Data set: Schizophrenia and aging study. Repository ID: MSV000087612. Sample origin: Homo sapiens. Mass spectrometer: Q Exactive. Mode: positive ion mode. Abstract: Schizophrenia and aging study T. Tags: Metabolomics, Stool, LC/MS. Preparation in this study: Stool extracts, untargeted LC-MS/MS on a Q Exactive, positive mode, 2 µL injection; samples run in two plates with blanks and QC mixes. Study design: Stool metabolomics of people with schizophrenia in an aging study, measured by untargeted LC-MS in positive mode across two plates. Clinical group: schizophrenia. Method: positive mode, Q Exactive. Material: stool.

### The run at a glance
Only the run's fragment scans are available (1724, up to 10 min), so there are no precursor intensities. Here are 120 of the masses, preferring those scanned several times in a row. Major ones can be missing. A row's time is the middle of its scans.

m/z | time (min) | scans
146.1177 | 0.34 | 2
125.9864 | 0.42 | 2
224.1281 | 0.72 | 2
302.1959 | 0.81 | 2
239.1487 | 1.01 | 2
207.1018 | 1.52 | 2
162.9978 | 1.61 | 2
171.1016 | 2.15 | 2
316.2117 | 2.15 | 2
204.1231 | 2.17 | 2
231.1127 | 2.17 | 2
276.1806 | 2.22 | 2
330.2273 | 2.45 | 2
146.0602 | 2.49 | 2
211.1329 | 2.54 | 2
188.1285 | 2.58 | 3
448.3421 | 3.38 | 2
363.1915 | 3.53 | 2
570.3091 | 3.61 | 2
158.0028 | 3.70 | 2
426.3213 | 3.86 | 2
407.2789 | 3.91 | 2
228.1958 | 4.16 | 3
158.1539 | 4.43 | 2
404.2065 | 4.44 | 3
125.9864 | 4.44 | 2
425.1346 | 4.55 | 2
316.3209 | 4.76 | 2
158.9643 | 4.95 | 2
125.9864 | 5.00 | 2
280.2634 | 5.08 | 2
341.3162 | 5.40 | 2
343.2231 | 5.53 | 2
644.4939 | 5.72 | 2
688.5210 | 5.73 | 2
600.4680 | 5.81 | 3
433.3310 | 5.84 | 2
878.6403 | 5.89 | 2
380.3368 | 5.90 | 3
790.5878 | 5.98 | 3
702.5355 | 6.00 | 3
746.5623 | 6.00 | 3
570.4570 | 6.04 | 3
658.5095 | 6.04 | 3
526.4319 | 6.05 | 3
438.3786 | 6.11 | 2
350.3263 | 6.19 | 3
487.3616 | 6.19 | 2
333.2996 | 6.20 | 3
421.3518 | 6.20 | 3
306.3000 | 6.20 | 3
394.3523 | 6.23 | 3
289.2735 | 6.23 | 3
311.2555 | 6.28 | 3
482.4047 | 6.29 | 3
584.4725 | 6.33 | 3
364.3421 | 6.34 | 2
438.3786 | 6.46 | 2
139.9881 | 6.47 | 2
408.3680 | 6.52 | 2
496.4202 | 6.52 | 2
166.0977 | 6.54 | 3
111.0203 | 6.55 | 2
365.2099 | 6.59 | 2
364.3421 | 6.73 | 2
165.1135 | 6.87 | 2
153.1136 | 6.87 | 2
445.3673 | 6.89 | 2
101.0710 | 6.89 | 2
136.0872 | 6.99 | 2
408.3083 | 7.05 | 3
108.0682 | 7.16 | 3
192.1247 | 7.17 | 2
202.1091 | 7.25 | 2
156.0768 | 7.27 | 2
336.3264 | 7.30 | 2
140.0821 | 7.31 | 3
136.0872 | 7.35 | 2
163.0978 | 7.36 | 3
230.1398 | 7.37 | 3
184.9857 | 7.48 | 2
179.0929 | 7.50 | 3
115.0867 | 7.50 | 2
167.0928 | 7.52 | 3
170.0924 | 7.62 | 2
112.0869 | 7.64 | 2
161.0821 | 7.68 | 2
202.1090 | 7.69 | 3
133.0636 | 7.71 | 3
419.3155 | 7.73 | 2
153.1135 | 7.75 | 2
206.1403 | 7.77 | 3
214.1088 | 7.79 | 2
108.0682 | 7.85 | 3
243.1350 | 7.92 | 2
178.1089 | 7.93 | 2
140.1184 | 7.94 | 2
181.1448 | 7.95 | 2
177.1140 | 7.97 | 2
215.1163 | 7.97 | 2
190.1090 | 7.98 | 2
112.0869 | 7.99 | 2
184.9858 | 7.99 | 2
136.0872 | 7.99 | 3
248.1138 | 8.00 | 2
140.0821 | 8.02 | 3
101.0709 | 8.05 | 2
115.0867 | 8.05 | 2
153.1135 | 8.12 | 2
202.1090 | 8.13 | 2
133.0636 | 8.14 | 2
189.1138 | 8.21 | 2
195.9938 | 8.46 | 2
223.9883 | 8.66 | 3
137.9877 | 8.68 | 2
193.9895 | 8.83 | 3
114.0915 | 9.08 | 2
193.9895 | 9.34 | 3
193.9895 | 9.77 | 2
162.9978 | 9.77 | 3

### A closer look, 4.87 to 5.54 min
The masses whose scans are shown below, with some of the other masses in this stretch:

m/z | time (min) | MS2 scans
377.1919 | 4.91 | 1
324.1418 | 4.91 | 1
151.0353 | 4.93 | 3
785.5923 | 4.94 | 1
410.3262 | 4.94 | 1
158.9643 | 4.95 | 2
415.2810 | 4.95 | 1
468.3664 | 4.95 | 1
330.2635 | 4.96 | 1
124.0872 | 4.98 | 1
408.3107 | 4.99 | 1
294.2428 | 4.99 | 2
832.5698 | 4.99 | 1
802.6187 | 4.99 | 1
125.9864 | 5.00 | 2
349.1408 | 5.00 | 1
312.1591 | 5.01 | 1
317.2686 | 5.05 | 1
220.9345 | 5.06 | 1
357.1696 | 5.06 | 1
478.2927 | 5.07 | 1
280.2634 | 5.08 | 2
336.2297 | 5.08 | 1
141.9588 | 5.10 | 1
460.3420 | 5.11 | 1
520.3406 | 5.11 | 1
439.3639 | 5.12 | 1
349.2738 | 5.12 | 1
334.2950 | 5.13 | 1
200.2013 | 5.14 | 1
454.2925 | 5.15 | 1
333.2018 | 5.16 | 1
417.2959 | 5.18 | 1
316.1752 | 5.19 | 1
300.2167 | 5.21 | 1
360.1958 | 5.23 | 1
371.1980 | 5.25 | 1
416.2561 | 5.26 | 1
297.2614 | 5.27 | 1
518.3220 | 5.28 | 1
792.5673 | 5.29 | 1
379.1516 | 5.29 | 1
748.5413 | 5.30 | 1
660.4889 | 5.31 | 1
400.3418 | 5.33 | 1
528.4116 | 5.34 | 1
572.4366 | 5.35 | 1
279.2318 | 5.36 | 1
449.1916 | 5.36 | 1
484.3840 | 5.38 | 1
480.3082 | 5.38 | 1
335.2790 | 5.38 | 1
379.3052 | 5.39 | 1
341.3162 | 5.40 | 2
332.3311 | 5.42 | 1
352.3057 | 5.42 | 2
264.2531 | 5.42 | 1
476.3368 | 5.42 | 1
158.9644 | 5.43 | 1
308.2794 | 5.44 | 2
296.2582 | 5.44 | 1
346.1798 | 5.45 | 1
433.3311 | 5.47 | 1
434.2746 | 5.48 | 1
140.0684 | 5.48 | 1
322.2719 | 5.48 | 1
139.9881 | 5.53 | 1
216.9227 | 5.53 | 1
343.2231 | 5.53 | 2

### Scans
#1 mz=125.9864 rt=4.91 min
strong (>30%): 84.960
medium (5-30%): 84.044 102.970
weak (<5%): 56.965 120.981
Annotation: Likely calcium adduct ion: CaC3H4NO2+. (p = 0.65)

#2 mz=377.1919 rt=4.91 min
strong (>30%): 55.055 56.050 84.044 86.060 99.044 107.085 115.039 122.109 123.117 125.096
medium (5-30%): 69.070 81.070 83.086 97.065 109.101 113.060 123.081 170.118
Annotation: Tentative formulas, best first: C16H29N2O8+, score 0.74. The first would be C16H28N2O8 as [M+H]+. If C16H29N2O8+: assigned ions: 170.118 C9H16NO2+, 125.096 C8H13O+, 123.117 C9H15+, 123.081 C8H11O+, 115.039 C5H7O3+, 113.060 C6H9O2+, 109.101 C8H13+, 107.085 C8H11+, 99.044 C5H7O2+, 97.065 C6H9O+, 86.060 C4H8NO+, 84.044 C4H6NO+, 83.086 C6H11+, 81.070 C6H9+, 69.070 C5H9+, 56.050 C3H6N+, 55.055 C4H7+.

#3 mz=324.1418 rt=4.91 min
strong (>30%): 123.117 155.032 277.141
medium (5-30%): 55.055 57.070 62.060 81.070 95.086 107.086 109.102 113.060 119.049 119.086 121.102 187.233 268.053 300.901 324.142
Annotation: C14H23NNaO6+; most likely C14H23NO6 as [M+Na]+. No structure assigned. (p = 0.89). Likely class: Fatty Acyls.
Fragment ions:
- 324.142: C14H23NNaO6+ precursor
- 155.032: C5H8NaO4+ loss of C9H15NO2
- 123.117: C9H15+
- 121.102: C9H13+
- 119.086: C9H11+
- 119.049: C8H7O+
- 113.060: C6H9O2+
- 109.102: C8H13+
- 107.086: C8H11+
- 95.086: C7H11+
- 81.070: C6H9+
- 62.060: C2H8NO+
- 57.070: C4H9+
- 55.055: C4H7+

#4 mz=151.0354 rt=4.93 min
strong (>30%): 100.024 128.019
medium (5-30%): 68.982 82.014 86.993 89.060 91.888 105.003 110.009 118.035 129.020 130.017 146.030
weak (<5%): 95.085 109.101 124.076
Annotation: Likely magnesium adduct ion: MgC5H7N2O2+. (p = 0.79)

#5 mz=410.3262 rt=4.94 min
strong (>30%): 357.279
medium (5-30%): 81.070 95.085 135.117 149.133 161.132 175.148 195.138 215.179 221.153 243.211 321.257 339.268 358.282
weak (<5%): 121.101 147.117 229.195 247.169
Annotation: Putatively Deoxycholic acid (C24H40O4, [M+NH4]+): CC(CCC(=O)O)C1CCC2C3CCC4CC(O)CCC4(C)C3CC(O)C12C Alternative with the same formula: ChenoDeoxyCholic acid (CC(CCC(=O)O)C1CCC2C3C(O)CC4CC(O)CCC4(C)C3CCC12C). Belongs to Steroids and steroid derivatives.
Fragment ions:
- 357.279: C24H37O2+ loss of 2 H2O + NH3
- 339.268: C24H35O+
- 321.257: C24H33+
- 221.153: C14H21O2+ loss of C10H23NO2
- 215.179: C16H23+
- 195.138: C12H19O2+
- 175.148: C13H19+
- 161.132: C12H17+
- 149.133: C11H17+
- 147.117: C11H15+
- 135.117: C10H15+
- 121.101: C9H13+
- 95.085: C7H11+
- 81.070: C6H9+

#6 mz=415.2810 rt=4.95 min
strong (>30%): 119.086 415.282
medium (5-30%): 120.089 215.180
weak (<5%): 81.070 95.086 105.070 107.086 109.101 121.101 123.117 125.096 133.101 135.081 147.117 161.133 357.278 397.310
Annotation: Comes out with scan 5, and together they fit one molecule, C24H40O4, as [M+NH4]+ there and [M+Na]+ here. The ion is then C24H40NaO4+.
Fragment ions:
- 415.282: C24H40NaO4+ precursor
- 215.180: C16H23+
- 161.133: C12H17+
- 147.117: C11H15+
- 135.081: C9H11O+
- 133.101: C10H13+
- 125.096: C8H13O+
- 123.117: C9H15+
- 121.101: C9H13+
- 119.086: C9H11+
- 109.101: C8H13+
- 107.086: C8H11+
- 105.070: C8H9+
- 95.086: C7H11+
- 81.070: C6H9+
Chance of each structure for C24H40O4 [M+Na]+:
- Deoxycholic acid, CC(CCC(=O)O)C1CCC2C3CCC4CC(O)CCC4(C)C3CC(O)C12C, p=15%
- ChenoDeoxyCholic acid, CC(CCC(=O)O)C1CCC2C3C(O)CC4CC(O)CCC4(C)C3CCC12C, p=9%
- other, p=76%

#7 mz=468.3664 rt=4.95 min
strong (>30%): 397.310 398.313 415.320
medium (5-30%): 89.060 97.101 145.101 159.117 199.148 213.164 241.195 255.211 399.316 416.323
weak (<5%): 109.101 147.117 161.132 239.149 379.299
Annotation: Likely trihydroxycholestanoic acid, CC(CCCC(C)C1CCC2C3C(O)CC4CC(O)CCC4(C)C3CC(O)C12C)C(=O)O (C27H46O5, [M+NH4]+). (p = 0.77).
Fragment ions:
- 415.320: C27H43O3+ loss of 2 H2O + NH3
- 397.310: C27H41O2+
- 379.299: C27H39O+
- 255.211: C19H27+
- 241.195: C18H25+
- 213.164: C16H21+
- 199.148: C15H19+
- 161.132: C12H17+
- 159.117: C12H15+
- 147.117: C11H15+
- 145.101: C11H13+
- 109.101: C8H13+
- 97.101: C7H13+
Chance of each structure for C27H46O5 [M+NH4]+:
- trihydroxycholestanoic acid, CC(CCCC(C)C1CCC2C3C(O)CC4CC(O)CCC4(C)C3CC(O)C12C)C(=O)O, p=77%
- CC(CCCC(C)C1CC(O)C2C3C(O)CC4CC(O)CCC4(C)C3CCC12C)C(=O)O, p=3%
- other, p=20%

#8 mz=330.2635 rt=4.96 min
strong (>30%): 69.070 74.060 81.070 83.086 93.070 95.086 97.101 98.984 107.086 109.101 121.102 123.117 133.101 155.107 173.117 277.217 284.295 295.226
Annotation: Ion formula C18H36NO4+; adduct and structure open. This scan alone may not settle the call. (p = 0.96).
Fragment ions:
- 295.226: C18H31O3+ loss of H2O + NH3
- 277.217: C18H29O2+ loss of 2 H2O + NH3
- 173.117: C9H17O3+ loss of C9H19NO
- 155.107: C9H15O2+ loss of C9H21NO2
- 133.101: C10H13+
- 123.117: C9H15+
- 121.102: C9H13+
- 109.101: C8H13+
- 107.086: C8H11+
- 97.101: C7H13+
- 95.086: C7H11+
- 93.070: C7H9+
- 83.086: C6H11+
- 81.070: C6H9+
- 69.070: C5H9+

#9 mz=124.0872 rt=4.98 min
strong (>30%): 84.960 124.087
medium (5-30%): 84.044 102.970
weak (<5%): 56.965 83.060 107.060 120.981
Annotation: Tentative composition C6H10N3+. This spectrum alone may not be enough to confirm it.

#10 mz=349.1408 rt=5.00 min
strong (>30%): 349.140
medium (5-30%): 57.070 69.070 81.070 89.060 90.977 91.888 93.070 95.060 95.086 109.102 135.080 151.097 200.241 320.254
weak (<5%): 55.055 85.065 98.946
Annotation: Tentative composition C20H22NaO4+. (p = 0.55).
Fragment ions:
- 349.140: C20H22NaO4+ precursor
- 151.097: C6H15O4+ loss of C14H7Na
- 135.080: C9H11O+
- 109.102: C8H13+
- 95.086: C7H11+
- 93.070: C7H9+
- 85.065: C5H9O+
- 81.070: C6H9+
- 69.070: C5H9+
- 57.070: C4H9+
- 55.055: C4H7+

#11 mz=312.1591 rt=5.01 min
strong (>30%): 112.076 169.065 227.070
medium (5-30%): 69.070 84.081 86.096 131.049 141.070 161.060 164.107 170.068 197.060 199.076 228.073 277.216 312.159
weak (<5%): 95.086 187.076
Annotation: Likely Piperettine, O=C(C=CC=CC=Cc1ccc2c(c1)OCO2)N1CCCCC1 (C19H21NO3, [M+H]+). (p = 0.72). Likely class: Benzodioxoles.
Fragment ions:
- 312.159: C19H22NO3+ precursor
- 227.070: C14H11O3+ loss of C5H11N
- 199.076: C13H11O2+ loss of C6H11NO
- 197.060: C13H9O2+ loss of C6H13NO
- 187.076: C12H11O2+ loss of C7H11NO
- 169.065: C12H9O+ loss of C7H13NO2
- 164.107: C10H14NO+ loss of C9H8O2
- 161.060: C10H9O2+ loss of C9H13NO
- 141.070: C11H9+ loss of C8H13NO3
- 131.049: C9H7O+ loss of C10H15NO2
- 112.076: C6H10NO+
- 86.096: C5H12N+
- 84.081: C5H10N+ tetrahydropyridinium (piperidine type)
- 69.070: C5H9+
Chance of each structure for C19H21NO3 [M+H]+:
- Piperettine, O=C(C=CC=CC=Cc1ccc2c(c1)OCO2)N1CCCCC1, p=72%
- other, p=28%

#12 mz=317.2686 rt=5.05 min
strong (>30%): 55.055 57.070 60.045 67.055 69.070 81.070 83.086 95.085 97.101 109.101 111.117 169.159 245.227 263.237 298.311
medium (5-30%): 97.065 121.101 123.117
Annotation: [M+H]+ of C18H36O4; probably 9,10-Dihydroxystearic acid, CCCCCCCCC(O)C(O)CCCCCCCC(=O)O or a near isomer. (p = 0.81). Likely class: Fatty Acyls.
Fragment ions:
- 263.237: C18H31O+ loss of 3 H2O
- 245.227: C18H29+
- 169.159: C11H21O+ loss of C7H16O3
- 123.117: C9H15+
- 121.101: C9H13+
- 111.117: C8H15+
- 109.101: C8H13+
- 97.101: C7H13+
- 97.065: C6H9O+
- 95.085: C7H11+
- 83.086: C6H11+
- 81.070: C6H9+
- 69.070: C5H9+
- 67.055: C5H7+
- 57.070: C4H9+
- 55.055: C4H7+

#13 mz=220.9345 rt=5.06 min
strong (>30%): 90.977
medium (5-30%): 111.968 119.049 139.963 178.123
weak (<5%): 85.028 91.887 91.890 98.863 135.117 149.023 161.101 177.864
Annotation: Likely inorganic or metal-containing ion. (p = 0.80)

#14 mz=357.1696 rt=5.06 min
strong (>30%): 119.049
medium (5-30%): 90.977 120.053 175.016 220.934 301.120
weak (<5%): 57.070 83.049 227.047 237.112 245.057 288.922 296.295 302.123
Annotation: C21H25O5+; most likely C21H24O5 as [M+H]+. No structure assigned. (p = 0.88).
Fragment ions:
- 119.049: C8H7O+
- 57.070: C4H9+

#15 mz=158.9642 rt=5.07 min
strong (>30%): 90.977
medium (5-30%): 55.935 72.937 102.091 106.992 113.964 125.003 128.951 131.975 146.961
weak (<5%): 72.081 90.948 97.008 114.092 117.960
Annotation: Likely salt cluster ion. This scan alone may not settle the call. (p = 0.78)

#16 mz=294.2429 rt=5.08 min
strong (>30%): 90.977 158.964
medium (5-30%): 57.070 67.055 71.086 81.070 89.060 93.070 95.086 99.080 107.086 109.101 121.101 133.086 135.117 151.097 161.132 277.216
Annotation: Tentative composition C18H32NO2+. (p = 0.59).
Fragment ions:
- 277.216: C18H29O2+ loss of NH3
- 161.132: C12H17+ loss of C6H15NO2
- 135.117: C10H15+ loss of C8H17NO2
- 121.101: C9H13+ loss of C9H19NO2
- 109.101: C8H13+ loss of C10H19NO2
- 107.086: C8H11+ loss of C10H21NO2
- 99.080: C6H11O+ loss of C12H21NO
- 95.086: C7H11+ loss of C11H21NO2
- 93.070: C7H9+
- 81.070: C6H9+
- 71.086: C5H11+
- 67.055: C5H7+
- 57.070: C4H9+

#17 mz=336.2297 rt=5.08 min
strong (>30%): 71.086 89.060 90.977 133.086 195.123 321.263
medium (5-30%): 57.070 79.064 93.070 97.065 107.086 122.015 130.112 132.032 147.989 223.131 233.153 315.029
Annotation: Low-mass fragments fit 133.086 C6H13O3+, 107.086 C8H11+, 97.065 C6H9O+, 93.070 C7H9+, 89.060 C4H9O2+, 71.086 C5H11+, 57.070 C4H9+. Often a marker: 133.086 (polyethylene glycol unit), 89.060 (polyethylene glycol unit); isomers are possible.

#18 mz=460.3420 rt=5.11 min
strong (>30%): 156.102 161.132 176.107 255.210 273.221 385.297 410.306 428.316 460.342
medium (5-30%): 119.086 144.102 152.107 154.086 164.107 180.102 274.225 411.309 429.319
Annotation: C28H46NO4+; most likely C28H45NO4 as [M+H]+. No structure assigned. (p = 0.85).
Fragment ions:
- 460.342: C28H46NO4+ precursor
- 428.316: C27H42NO3+ loss of CH4O
- 410.306: C27H40NO2+
- 385.297: C25H39NO2+•
- 273.221: C19H29O+ loss of C9H17NO3
- 255.210: C19H27+
- 180.102: C10H14NO2+
- 176.107: C11H14NO+
- 164.107: C10H14NO+
- 161.132: C12H17+
- 156.102: C8H14NO2+
- 154.086: C8H12NO2+
- 152.107: C9H14NO+
- 144.102: C7H14NO2+
- 119.086: C9H11+

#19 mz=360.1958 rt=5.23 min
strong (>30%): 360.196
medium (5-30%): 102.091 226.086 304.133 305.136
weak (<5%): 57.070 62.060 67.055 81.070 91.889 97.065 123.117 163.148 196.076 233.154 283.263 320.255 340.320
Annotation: Tentative composition C24H26NO2+. (p = 0.55).
Fragment ions:
- 360.196: C24H26NO2+ precursor
- 304.133: C20H18NO2+ loss of C4H8
- 233.154: C15H21O2+ loss of C9H5N
- 226.086: C14H12NO2+ loss of C10H14
- 196.076: C13H10NO+ loss of C11H16O
- 163.148: C12H19+ loss of C12H7NO2
- 123.117: C9H15+
- 102.091: C5H12NO+
- 97.065: C6H9O+
- 81.070: C6H9+
- 67.055: C5H7+
- 62.060: C2H8NO+
- 57.070: C4H9+

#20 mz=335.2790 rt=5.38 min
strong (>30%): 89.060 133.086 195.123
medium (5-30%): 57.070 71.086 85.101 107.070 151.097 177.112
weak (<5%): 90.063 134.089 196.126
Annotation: Tentatively 2-[2-[2-(2-decoxyethoxy)ethoxy]ethoxy]ethanol, CCCCCCCCCCOCCOCCOCCOCCO or a related isomer (C18H38O5, [M+H]+). (p = 0.69). Likely class: Organooxygen compounds.
Fragment ions:
- 195.123: C8H19O5+ loss of C10H20
- 151.097: C6H15O4+ loss of C12H24O
- 107.070: C4H11O3+
- 85.101: C6H13+
- 71.086: C5H11+
- 57.070: C4H9+

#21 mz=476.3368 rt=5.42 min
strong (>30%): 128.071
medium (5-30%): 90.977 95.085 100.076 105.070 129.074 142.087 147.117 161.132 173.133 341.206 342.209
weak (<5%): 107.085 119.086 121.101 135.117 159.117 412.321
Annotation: Tentative composition C28H46NO5+. (p = 0.55).
Fragment ions:
- 412.321: C27H42NO2+ loss of CH2O2 + H2O
- 173.133: C13H17+
- 161.132: C12H17+
- 159.117: C12H15+
- 147.117: C11H15+
- 142.087: C7H12NO2+
- 135.117: C10H15+
- 128.071: C6H10NO2+
- 121.101: C9H13+
- 119.086: C9H11+
- 107.085: C8H11+
- 105.070: C8H9+
- 100.076: C5H10NO+
- 95.085: C7H11+

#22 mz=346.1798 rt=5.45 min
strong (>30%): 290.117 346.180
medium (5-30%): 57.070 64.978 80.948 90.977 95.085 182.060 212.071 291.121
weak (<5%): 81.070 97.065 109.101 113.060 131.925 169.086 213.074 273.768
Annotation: Neutral losses: C4H8 to 290.117. Low-mass fragments fit 169.086 C9H13O3+, 113.060 C6H9O2+, 109.101 C8H13+, 97.065 C6H9O+, 95.085 C7H11+, 81.070 C6H9+, 57.070 C4H9+.

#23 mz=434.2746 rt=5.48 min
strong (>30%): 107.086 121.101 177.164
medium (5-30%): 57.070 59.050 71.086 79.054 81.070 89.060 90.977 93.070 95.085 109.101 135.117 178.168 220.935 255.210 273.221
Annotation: C21H40NO8+; most likely C21H36O8 as [M+NH4]+. No structure assigned. (p = 0.74).
Fragment ions:
- 273.221: C19H29O+
- 255.210: C19H27+
- 177.164: C13H21+
- 135.117: C10H15+
- 121.101: C9H13+
- 109.101: C8H13+
- 107.086: C8H11+
- 95.085: C7H11+
- 93.070: C7H9+
- 89.060: C4H9O2+
- 81.070: C6H9+
- 79.054: C6H7+
- 71.086: C5H11+
- 59.050: C3H7O+
- 57.070: C4H9+

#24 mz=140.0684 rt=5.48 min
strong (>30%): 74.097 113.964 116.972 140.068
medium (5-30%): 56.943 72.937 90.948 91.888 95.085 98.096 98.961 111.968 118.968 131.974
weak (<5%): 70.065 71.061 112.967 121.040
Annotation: Low-mass fragments fit 71.061 C3H7N2+, 70.065 C4H8N+.

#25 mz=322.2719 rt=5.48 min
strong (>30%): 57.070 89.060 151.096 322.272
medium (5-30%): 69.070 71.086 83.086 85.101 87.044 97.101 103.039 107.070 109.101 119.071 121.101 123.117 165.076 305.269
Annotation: Tentative composition C18H37NNaO2+. This ion alone may not settle the call. (p = 0.74).
Fragment ions:
- 322.272: C18H37NNaO2+ precursor
- 123.117: C9H15+
- 121.101: C9H13+
- 109.101: C8H13+
- 97.101: C7H13+
- 87.044: C4H7O2+
- 85.101: C6H13+
- 83.086: C6H11+
- 71.086: C5H11+
- 69.070: C5H9+
- 57.070: C4H9+

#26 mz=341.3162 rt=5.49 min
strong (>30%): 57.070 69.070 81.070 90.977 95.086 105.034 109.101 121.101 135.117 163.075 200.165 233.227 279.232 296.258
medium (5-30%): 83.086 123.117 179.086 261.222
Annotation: Tentative composition C20H41N2O2+. This scan alone may not settle the call. (p = 0.69).
Fragment ions:
- 296.258: C18H34NO2+ loss of C2H7N
- 233.227: C17H29+
- 200.165: C11H22NO2+ loss of C9H19N
- 135.117: C10H15+
- 123.117: C9H15+
- 121.101: C9H13+
- 109.101: C8H13+
- 105.034: C7H5O+
- 95.086: C7H11+
- 83.086: C6H11+
- 81.070: C6H9+
- 69.070: C5H9+
- 57.070: C4H9+
Chance of each structure for C20H40N2O2 [M+H]+:
- CC(C)CCC(CC(=O)NCCCN(C)C)C1CCOC(C)(C)C1, p=27%
- CC(C)CCC1(CC(=O)NCCCN(C)C)CCOC(C(C)C)C1, p=3%
- other, p=70%

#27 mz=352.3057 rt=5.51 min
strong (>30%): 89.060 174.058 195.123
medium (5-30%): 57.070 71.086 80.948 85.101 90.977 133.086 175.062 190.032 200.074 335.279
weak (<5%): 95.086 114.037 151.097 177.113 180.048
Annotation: Appears at about the same time as scan 20, and the two masses fit one molecule, C18H38O5, as [M+H]+ there and [M+NH4]+ here. That would make the ion C18H42NO5+.
Fragment ions:
- 335.279: C18H39O5+ loss of NH3
- 195.123: C8H19O5+ loss of C10H23N
- 85.101: C6H13+
- 71.086: C5H11+
- 57.070: C4H9+

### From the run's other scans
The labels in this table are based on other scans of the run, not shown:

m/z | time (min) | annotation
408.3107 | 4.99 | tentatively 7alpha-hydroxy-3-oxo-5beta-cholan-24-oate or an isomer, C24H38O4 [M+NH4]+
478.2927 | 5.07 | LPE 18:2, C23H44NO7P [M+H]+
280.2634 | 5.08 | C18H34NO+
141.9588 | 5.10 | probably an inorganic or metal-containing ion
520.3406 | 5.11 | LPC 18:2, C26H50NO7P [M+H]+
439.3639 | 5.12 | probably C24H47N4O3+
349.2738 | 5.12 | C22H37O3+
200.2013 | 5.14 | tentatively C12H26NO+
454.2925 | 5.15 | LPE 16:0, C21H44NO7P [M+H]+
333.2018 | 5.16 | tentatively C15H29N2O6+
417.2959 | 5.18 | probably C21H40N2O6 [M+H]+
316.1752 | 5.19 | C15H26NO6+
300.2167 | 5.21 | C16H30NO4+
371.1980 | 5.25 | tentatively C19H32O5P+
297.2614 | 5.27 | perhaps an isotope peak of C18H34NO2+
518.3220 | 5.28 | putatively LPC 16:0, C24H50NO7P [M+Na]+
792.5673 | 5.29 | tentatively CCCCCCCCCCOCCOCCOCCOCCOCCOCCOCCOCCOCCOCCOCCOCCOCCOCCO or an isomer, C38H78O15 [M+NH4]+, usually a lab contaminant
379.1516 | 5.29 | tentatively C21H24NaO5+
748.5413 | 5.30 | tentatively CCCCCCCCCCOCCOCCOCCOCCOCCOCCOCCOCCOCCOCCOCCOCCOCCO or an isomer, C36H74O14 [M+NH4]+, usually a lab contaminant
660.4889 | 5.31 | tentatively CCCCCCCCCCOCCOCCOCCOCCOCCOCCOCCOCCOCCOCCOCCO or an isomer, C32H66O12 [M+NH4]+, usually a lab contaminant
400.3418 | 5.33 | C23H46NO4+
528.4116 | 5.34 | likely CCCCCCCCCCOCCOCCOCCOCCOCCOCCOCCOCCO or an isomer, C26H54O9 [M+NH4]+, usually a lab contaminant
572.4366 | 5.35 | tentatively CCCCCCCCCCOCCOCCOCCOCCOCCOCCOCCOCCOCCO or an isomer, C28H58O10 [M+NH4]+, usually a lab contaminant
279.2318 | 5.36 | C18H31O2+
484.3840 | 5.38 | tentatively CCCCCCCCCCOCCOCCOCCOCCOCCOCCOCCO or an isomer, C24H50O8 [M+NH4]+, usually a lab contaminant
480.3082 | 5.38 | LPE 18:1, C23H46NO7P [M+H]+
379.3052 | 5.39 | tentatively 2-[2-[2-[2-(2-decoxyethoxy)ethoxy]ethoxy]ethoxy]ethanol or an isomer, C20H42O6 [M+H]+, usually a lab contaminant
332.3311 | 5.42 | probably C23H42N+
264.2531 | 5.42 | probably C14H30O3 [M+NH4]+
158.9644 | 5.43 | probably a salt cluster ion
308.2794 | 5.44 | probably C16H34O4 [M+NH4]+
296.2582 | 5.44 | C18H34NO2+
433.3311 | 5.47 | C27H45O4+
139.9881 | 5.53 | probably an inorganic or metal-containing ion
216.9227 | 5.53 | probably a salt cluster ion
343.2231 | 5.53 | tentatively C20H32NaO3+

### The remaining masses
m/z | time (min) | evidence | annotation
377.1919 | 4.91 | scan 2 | not assigned
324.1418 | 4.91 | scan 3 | probably C14H23NO6 [M+Na]+
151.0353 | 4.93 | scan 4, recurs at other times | probably a magnesium adduct ion (perhaps background, or a peak's tail)
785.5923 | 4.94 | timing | probably [2M+H]+ of the molecule that gives 410.3262 (putatively Deoxycholic acid or an isomer)
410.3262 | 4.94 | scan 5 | putatively Deoxycholic acid or an isomer, C24H40O4 [M+NH4]+
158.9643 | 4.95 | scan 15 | probably a salt cluster ion
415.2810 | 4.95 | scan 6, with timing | probably [M+Na]+ of the molecule that gives 410.3262 (putatively Deoxycholic acid or an isomer)
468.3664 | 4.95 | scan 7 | likely trihydroxycholestanoic acid, C27H46O5 [M+NH4]+
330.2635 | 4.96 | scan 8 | probably C18H36NO4+
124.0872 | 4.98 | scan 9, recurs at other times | tentatively C6H10N3+ (perhaps background, or a peak's tail)
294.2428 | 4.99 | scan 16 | tentatively C18H32NO2+
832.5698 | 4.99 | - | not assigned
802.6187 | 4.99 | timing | probably [2M+NH4]+ of the molecule that gives 410.3262 (putatively Deoxycholic acid or an isomer)
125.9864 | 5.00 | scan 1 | probably a calcium adduct ion
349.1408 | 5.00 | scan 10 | tentatively C20H22NaO4+
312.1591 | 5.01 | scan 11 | likely Piperettine, C19H21NO3 [M+H]+
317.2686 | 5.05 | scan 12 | likely 9,10-Dihydroxystearic acid or an isomer, C18H36O4 [M+H]+
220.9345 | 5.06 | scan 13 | probably an inorganic or metal-containing ion
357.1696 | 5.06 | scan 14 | probably C21H24O5 [M+H]+
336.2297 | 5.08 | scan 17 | not assigned
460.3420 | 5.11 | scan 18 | probably C28H45NO4 [M+H]+
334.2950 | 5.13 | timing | probably [M+NH4]+ of the molecule that gives 317.2686 (likely 9,10-Dihydroxystearic acid or an isomer)
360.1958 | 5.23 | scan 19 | tentatively C24H26NO2+
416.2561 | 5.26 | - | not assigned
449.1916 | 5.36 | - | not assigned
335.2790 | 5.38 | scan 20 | tentatively 2-[2-[2-(2-decoxyethoxy)ethoxy]ethoxy]ethanol or an isomer, C18H38O5 [M+H]+, usually a lab contaminant
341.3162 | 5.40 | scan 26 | tentatively C20H41N2O2+
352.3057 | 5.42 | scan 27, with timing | probably [M+NH4]+ of the molecule that gives 335.2790 (C18H38O5), usually a lab contaminant
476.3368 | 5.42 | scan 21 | tentatively C28H46NO5+
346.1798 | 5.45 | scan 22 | not assigned
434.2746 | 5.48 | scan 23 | probably C21H36O8 [M+NH4]+
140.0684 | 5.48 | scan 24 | not assigned
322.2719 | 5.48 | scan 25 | tentatively C18H37NNaO2+

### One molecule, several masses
- At 4.94 min, 4 masses probably come from one molecule, putatively Deoxycholic acid or an isomer (C24H40O4): 410.3262 [M+NH4]+, 415.2810 [M+Na]+, 785.5923 [2M+H]+ and 802.6187 [2M+NH4]+.
- At 5.05 min, 2 masses probably come from one molecule, likely 9,10-Dihydroxystearic acid or an isomer (C18H36O4): 317.2686 [M+H]+ and 334.2950 [M+NH4]+.
- At 5.38 min, 2 masses probably come from one molecule, tentatively 2-[2-[2-(2-decoxyethoxy)ethoxy]ethoxy]ethanol or an isomer (C18H38O5), usually a lab contaminant: 335.2790 [M+H]+ and 352.3057 [M+NH4]+.